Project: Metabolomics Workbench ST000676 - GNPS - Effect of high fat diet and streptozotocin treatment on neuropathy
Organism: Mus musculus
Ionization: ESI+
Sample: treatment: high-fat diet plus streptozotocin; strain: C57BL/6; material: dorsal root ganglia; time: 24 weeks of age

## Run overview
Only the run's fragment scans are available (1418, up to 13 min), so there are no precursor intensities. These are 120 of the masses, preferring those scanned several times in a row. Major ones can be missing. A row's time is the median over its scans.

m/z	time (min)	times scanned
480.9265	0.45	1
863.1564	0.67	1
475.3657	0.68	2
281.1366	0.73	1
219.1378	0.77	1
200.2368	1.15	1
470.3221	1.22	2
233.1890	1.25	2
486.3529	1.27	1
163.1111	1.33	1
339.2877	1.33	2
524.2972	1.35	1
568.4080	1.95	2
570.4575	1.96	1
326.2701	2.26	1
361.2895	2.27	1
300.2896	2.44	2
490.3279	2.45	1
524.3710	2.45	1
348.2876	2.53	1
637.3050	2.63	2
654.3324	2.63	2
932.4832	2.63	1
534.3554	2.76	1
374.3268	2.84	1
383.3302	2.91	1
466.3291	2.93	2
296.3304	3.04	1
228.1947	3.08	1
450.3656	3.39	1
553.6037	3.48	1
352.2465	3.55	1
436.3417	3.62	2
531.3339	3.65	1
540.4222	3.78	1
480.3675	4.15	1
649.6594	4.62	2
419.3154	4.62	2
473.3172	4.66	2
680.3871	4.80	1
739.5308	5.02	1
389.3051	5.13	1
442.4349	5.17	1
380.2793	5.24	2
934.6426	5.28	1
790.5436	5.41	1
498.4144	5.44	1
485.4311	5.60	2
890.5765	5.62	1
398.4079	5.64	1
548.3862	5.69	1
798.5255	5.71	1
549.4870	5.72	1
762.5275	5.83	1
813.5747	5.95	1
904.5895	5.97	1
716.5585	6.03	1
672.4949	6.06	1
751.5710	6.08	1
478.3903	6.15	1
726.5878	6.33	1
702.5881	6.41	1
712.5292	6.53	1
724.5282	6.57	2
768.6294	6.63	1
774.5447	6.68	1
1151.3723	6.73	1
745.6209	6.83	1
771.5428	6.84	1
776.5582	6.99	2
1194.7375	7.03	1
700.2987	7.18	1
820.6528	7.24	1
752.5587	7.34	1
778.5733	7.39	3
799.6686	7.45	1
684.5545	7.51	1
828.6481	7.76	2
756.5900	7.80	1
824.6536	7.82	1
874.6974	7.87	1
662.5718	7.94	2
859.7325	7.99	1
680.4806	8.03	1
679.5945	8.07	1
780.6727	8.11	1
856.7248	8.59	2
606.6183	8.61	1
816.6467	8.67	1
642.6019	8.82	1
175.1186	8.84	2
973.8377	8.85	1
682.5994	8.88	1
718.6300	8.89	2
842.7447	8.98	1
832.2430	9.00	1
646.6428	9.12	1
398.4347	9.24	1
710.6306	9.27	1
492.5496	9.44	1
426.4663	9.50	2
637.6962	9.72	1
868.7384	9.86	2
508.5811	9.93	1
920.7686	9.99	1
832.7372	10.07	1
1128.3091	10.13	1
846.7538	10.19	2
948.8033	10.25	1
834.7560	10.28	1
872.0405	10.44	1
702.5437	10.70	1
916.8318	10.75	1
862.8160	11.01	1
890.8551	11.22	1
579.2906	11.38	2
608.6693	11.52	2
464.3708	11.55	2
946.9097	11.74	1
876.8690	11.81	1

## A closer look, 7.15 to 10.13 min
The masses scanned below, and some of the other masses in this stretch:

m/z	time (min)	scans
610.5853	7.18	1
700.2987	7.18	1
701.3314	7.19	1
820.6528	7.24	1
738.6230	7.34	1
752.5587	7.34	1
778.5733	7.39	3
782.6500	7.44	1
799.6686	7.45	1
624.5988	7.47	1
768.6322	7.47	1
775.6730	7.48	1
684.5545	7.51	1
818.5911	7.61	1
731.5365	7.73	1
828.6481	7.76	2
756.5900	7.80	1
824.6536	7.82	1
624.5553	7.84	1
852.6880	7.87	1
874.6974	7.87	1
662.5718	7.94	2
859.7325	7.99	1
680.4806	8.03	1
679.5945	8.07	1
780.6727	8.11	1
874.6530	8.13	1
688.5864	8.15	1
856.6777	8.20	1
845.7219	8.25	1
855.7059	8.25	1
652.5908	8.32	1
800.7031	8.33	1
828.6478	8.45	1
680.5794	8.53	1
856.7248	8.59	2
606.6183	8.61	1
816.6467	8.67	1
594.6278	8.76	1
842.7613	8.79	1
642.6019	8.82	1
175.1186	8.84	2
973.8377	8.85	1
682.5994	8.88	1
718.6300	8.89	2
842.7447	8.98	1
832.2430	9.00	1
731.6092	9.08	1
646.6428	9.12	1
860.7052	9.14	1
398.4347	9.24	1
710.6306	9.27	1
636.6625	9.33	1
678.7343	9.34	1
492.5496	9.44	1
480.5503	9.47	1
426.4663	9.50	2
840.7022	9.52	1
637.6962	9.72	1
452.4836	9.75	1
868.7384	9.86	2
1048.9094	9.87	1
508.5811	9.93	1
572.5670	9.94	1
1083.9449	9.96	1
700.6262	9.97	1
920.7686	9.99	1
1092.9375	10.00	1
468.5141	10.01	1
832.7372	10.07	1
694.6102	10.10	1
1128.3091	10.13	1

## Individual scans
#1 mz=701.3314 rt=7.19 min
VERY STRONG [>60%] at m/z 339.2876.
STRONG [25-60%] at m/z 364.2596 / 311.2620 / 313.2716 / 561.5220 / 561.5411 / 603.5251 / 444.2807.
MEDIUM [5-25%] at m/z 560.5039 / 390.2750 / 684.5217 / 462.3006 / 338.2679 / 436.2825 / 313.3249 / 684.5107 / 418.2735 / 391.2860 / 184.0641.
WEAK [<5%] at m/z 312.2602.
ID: Formula C35H41FN10O5 ([M+H]+), rings plus double bonds: 20. No structure assigned.
Peak formulas, by exact mass: m/z 313.2716 C15H33N6O+; m/z 312.2602 C13H30N9+

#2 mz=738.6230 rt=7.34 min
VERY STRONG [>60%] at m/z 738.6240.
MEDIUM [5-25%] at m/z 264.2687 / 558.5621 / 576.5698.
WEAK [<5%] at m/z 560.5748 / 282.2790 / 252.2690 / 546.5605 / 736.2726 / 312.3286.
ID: The ion is C44H84NO7+. Likely class: Sphingolipids.
Peak formulas, by exact mass: m/z 738.6240 C44H84NO7+ (precursor); m/z 576.5698 C38H74NO2+; m/z 560.5748 C38H74NO+; m/z 558.5621 C38H72NO+; m/z 546.5605 C37H72NO+; m/z 282.2790 C18H36NO+; m/z 264.2687 C18H34N+; m/z 252.2690 C17H34N+

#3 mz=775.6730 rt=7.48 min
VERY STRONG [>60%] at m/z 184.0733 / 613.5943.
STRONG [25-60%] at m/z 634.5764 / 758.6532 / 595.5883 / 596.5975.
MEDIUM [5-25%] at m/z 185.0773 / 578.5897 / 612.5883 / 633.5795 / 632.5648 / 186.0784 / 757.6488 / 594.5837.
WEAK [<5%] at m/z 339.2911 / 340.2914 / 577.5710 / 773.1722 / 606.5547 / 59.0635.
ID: Fragments are those of a sphingomyelin. Mass fits SM 39:0;O2, C44H91N2O6P, as [M+H]+.
Peak formulas, by exact mass: m/z 613.5943 C42H77O2+; m/z 596.5975 C38H78NO3+; m/z 594.5837 C38H76NO3+; m/z 578.5897 C38H76NO2+; m/z 184.0733 C5H15NO4P+

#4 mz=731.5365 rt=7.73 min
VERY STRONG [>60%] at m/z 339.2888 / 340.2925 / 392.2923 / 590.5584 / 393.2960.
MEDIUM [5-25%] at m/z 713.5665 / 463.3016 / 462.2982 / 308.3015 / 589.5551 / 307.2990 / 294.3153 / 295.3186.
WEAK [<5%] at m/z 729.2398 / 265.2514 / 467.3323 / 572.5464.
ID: Tentatively the lipid PE 34:3 (C39H72NO8P, [M+NH4]+).

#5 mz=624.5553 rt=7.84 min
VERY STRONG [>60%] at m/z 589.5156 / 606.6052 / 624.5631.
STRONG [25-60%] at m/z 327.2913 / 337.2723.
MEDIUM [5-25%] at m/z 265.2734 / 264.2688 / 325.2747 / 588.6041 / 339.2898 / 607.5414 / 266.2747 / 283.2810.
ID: The ion is best explained as C38H74NO5+.
Peak formulas, by exact mass: m/z 624.5631 C38H74NO5+ (precursor); m/z 589.5156 C38H69O4+ loss of H2O + NH3; m/z 339.2898 C21H39O3+; m/z 337.2723 C21H37O3+; m/z 327.2913 C23H37N+•; m/z 325.2747 C20H37O3+; m/z 264.2688 C18H34N+

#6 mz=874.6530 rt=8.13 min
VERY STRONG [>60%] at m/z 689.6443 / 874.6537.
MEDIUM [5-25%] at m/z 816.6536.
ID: The ion is C48H93NO10P+. Likely class: Glycerophospholipids.
Peak formulas, by exact mass: m/z 874.6537 C48H93NO10P+ (precursor); m/z 689.6443 C45H85O4+

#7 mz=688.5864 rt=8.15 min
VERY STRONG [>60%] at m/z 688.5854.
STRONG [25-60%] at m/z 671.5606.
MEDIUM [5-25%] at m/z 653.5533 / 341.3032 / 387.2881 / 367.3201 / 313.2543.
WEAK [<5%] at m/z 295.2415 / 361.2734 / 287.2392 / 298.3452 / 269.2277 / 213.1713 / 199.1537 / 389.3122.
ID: Lipid: DG 40:5 (C43H74O5, [M+NH4]+).
Peak formulas, by exact mass: m/z 688.5854 C43H78NO5+ (precursor); m/z 671.5606 C43H75O5+ loss of NH3; m/z 653.5533 C43H73O4+ loss of H2O + NH3; m/z 387.2881 C25H39O3+; m/z 367.3201 C23H43O3+; m/z 361.2734 C23H37O3+; m/z 341.3032 C21H41O3+; m/z 313.2543 C22H33O+; m/z 298.3452 C20H44N+; m/z 295.2415 C22H31+

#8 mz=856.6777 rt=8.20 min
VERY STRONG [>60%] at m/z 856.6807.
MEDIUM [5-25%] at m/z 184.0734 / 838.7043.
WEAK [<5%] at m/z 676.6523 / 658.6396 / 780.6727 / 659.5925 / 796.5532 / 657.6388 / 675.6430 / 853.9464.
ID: Best ion formula, uncertain: C49H95NO8P+.
Peak formulas, by exact mass: m/z 856.6807 C49H95NO8P+ (precursor); m/z 657.6388 C41H85O5+; m/z 184.0734 C5H15NO4P+

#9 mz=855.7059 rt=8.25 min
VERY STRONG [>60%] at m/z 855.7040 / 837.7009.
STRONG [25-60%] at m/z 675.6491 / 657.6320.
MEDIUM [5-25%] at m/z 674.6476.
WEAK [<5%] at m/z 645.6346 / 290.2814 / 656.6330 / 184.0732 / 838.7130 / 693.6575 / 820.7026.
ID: Tentatively the lipid HexCer 44:2;O3 (C50H95NO9, [M+H]+). The selected precursor is its M+1 isotope peak.

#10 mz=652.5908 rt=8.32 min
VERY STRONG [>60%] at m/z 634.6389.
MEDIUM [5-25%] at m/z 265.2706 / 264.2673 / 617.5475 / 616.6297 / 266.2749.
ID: Best ion formula, uncertain: C40H78NO5+. This scan alone may not settle the call. Much of the strong signal is not assigned to this ion.

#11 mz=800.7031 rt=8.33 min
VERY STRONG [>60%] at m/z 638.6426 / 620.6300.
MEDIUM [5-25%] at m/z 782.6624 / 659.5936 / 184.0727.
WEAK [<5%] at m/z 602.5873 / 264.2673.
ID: Tentatively the lipid HexCer 41:0;O2 (C47H93NO8, [M+H]+).
Peak formulas, by exact mass: m/z 638.6426 C41H84NO3+

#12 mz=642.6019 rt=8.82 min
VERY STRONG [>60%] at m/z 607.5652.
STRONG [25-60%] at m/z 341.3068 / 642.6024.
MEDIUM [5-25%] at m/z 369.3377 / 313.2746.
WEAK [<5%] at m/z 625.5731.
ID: The ion is C39H80NO5+.
Peak formulas, by exact mass: m/z 642.6024 C39H80NO5+ (precursor); m/z 607.5652 C39H75O4+ loss of H2O + NH3; m/z 369.3377 C23H45O3+; m/z 313.2746 C19H37O3+

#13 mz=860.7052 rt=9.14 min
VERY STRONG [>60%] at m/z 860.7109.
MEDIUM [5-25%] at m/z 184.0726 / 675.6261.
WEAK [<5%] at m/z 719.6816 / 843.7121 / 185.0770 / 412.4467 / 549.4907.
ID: The ion is best explained as C49H99NO8P+.
Peak formulas, by exact mass: m/z 860.7109 C49H99NO8P+ (precursor); m/z 675.6261 C44H83O4+; m/z 549.4907 C35H65O4+; m/z 184.0726 C5H15NO4P+

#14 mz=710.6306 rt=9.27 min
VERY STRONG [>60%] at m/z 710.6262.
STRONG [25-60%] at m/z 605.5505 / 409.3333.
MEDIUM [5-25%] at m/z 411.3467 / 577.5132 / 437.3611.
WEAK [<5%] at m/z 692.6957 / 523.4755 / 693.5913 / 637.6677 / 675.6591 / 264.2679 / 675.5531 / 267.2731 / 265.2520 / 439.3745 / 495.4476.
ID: C43H84NO6+; most likely C43H80O6 as [M+NH4]+. No structure assigned. Likely class: Glycerolipids.
Peak formulas, by exact mass: m/z 710.6262 C43H84NO6+ (precursor); m/z 605.5505 C39H73O4+; m/z 437.3611 C27H49O4+; m/z 411.3467 C25H47O4+; m/z 409.3333 C25H45O4+; m/z 264.2679 C18H34N+

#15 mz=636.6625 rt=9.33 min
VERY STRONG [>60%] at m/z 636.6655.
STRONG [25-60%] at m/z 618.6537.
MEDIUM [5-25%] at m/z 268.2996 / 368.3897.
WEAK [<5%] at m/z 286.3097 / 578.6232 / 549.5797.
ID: The ion is C42H86NO2+.
Peak formulas, by exact mass: m/z 636.6655 C42H86NO2+ (precursor); m/z 618.6537 C42H84NO+ loss of H2O; m/z 578.6232 C39H80NO+ loss of C3H6O; m/z 368.3897 C24H50NO+; m/z 286.3097 C18H40NO+; m/z 268.2996 C18H38N+

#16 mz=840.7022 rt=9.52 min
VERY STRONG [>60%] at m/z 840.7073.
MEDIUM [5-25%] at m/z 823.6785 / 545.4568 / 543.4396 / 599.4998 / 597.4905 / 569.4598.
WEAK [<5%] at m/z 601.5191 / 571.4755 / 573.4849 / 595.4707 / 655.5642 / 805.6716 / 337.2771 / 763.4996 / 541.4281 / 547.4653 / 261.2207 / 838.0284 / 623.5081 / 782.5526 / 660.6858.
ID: C53H94NO6+; most likely C53H90O6 as [M+NH4]+. No structure assigned. Likely class: Glycerolipids.
Peak formulas, by exact mass: m/z 840.7073 C53H94NO6+ (precursor); m/z 823.6785 C53H91O6+ loss of NH3; m/z 805.6716 C53H89O5+ loss of H2O + NH3; m/z 655.5642 C43H75O4+; m/z 601.5191 C39H69O4+; m/z 599.4998 C39H67O4+; m/z 597.4905 C39H65O4+; m/z 595.4707 C39H63O4+; m/z 573.4849 C37H65O4+; m/z 545.4568 C35H61O4+; m/z 543.4396 C35H59O4+; m/z 541.4281 C35H57O4+; m/z 337.2771 C24H35N+•; m/z 261.2207 C18H29O+

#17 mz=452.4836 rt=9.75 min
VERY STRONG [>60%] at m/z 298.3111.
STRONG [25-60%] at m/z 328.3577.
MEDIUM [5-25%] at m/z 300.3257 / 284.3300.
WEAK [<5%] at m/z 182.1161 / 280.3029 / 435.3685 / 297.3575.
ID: The ion is C30H62NO+.
Peak formulas, by exact mass: m/z 328.3577 C21H46NO+; m/z 300.3257 C19H42NO+; m/z 298.3111 C19H40NO+; m/z 284.3300 C19H42N+

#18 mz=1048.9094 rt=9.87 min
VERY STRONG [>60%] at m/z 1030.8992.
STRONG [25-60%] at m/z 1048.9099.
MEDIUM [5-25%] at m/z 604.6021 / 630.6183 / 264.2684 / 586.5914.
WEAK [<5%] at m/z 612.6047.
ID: Best ion formula, uncertain: C64H122NO9+. Likely class: Sphingolipids.
Peak formulas, by exact mass: m/z 1048.9099 C64H122NO9+ (precursor); m/z 1030.8992 C64H120NO8+ loss of H2O; m/z 630.6183 C42H80NO2+; m/z 604.6021 C40H78NO2+; m/z 586.5914 C40H76NO+; m/z 264.2684 C18H34N+

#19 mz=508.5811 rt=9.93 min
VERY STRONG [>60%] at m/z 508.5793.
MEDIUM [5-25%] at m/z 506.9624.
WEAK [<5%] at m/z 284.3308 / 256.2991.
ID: The ion is C35H74N+.
Ranked candidates: N-hexadecyl-N-methyloctadecan-1-amine, CCCCCCCCCCCCCCCCCCN(C)CCCCCCCCCCCCCCCC as [M+H]+, p=33%; heptadecyl-hexadecyl-dimethylazanium, CCCCCCCCCCCCCCCCC[N+](C)(C)CCCCCCCCCCCCCCCC as [M]+, p=5%; something else, p=62%
Peak formulas, by exact mass: m/z 508.5793 C35H74N+ (precursor); m/z 284.3308 C19H42N+; m/z 256.2991 C17H38N+

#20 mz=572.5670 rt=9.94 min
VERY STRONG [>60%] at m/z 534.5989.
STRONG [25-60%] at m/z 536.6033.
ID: Reads as inorganic or metal-containing ion.

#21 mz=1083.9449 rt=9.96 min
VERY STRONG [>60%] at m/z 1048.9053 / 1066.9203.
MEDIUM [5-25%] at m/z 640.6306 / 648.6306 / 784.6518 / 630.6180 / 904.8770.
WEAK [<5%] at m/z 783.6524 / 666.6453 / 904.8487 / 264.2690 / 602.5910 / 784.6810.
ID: The ion is C64H127N2O10+. This ion alone may not settle the call.
Peak formulas, by exact mass: m/z 1066.9203 C64H124NO10+ loss of NH3; m/z 1048.9053 C64H122NO9+ loss of H2O + NH3; m/z 648.6306 C42H82NO3+; m/z 630.6180 C42H80NO2+

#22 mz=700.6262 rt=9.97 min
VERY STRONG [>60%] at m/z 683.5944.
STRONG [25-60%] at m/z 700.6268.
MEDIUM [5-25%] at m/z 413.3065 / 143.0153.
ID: Best ion formula, uncertain: C42H86NO4S+. This ion alone may not settle the call.

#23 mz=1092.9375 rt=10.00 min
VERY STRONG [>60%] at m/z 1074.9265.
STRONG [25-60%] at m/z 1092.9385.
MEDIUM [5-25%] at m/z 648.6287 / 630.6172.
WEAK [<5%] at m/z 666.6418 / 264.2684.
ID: C66H126NO10+; most likely C66H125NO10 as [M+H]+. No structure assigned. Likely class: Sphingolipids.
Ranked candidates for C66H125NO10 [M+H]+: CCCCCCC=CCCCCCCCCCC(=O)OC1C(OCC(NC(=O)C(O)CCCCCCCCCCCCCCCCCCCCCC)C(O)C=CCCCCCCCCCCCCC)OC(CO)C(O)C1O, p=15%; something else, p=85%
Peak formulas, by exact mass: m/z 1092.9385 C66H126NO10+ (precursor); m/z 1074.9265 C66H124NO9+ loss of H2O; m/z 666.6418 C42H84NO4+; m/z 648.6287 C42H82NO3+; m/z 630.6172 C42H80NO2+

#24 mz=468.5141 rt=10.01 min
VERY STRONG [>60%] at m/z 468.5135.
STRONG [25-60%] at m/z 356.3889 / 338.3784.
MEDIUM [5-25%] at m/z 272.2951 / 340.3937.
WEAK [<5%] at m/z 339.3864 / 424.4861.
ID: C31H66NO+; most likely C31H66NO as [M]+. No structure assigned. Likely class: Organonitrogen compounds.
Peak formulas, by exact mass: m/z 468.5135 C31H66NO+ (precursor); m/z 424.4861 C29H62N+ loss of C2H4O; m/z 356.3889 C23H50NO+; m/z 340.3937 C23H50N+; m/z 338.3784 C23H48N+; m/z 272.2951 C17H38NO+

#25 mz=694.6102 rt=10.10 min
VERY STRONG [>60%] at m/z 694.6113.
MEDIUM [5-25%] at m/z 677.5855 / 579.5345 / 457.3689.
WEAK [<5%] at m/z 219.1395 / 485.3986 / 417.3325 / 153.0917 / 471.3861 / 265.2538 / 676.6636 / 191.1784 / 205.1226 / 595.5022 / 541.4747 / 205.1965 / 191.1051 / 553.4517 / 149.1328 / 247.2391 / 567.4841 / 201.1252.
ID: Mass differences fit NH3 to 677.5855. By mass alone: 153.0917 C9H13O2+, 149.1328 C11H17+.

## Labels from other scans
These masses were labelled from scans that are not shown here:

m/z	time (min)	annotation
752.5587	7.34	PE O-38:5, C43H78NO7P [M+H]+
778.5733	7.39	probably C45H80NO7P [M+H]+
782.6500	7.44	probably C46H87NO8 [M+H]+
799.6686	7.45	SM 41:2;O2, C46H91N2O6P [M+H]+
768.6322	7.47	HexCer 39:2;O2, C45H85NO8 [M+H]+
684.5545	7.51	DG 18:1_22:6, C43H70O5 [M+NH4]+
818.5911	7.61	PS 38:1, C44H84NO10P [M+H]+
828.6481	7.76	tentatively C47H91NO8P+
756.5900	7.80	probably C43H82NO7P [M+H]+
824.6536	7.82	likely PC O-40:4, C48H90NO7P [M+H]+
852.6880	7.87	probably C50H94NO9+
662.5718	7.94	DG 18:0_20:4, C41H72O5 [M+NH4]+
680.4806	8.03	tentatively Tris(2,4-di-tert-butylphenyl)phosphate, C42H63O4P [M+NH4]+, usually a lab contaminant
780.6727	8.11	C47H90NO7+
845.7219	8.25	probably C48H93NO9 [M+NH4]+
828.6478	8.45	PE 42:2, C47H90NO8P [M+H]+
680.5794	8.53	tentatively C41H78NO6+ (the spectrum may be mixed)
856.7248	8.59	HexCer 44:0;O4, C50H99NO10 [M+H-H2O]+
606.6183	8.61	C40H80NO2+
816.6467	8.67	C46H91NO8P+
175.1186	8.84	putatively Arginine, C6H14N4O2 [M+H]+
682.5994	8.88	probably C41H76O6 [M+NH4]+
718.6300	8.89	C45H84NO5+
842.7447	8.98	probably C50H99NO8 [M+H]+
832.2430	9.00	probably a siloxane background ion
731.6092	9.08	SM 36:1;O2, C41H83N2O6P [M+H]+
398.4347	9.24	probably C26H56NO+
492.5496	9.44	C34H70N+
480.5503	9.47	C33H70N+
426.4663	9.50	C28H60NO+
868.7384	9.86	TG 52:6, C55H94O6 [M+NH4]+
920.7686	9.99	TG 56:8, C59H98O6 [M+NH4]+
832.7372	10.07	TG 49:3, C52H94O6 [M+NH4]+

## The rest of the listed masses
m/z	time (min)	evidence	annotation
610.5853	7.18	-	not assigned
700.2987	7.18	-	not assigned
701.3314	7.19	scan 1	probably C35H41FN10O5 [M+H]+
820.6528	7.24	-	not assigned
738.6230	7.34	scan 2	C44H84NO7+
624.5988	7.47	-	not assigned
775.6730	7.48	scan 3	SM 39:0;O2, C44H91N2O6P [M+H]+
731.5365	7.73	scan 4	tentatively PE 34:3, C39H72NO8P [M+NH4]+
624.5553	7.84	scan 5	C38H74NO5+
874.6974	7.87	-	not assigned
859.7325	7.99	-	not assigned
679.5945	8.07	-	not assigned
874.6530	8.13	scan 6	C48H93NO10P+
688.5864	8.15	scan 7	DG 40:5, C43H74O5 [M+NH4]+
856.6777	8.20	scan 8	tentatively C49H95NO8P+
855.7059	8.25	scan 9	perhaps an isotope peak of C50H96NO9+
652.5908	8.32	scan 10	tentatively C40H78NO5+ (the spectrum may be mixed)
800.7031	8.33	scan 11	tentatively HexCer 41:0;O2, C47H93NO8 [M+H]+
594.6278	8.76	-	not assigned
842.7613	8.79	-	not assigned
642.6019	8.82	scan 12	C39H80NO5+
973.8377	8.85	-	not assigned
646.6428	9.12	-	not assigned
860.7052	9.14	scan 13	C49H99NO8P+
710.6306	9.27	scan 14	probably C43H80O6 [M+NH4]+
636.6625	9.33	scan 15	C42H86NO2+
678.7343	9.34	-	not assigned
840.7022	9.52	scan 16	probably C53H90O6 [M+NH4]+
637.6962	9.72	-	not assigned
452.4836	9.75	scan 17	C30H62NO+
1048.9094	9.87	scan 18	tentatively C64H122NO9+
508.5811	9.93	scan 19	C35H74N+
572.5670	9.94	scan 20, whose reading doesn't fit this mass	not assigned
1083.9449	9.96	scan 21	probably C64H127N2O10+
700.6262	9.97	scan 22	tentatively C42H86NO4S+
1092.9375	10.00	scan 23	probably C66H125NO10 [M+H]+
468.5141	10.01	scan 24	probably C31H66NO [M]+
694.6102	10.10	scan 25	not assigned
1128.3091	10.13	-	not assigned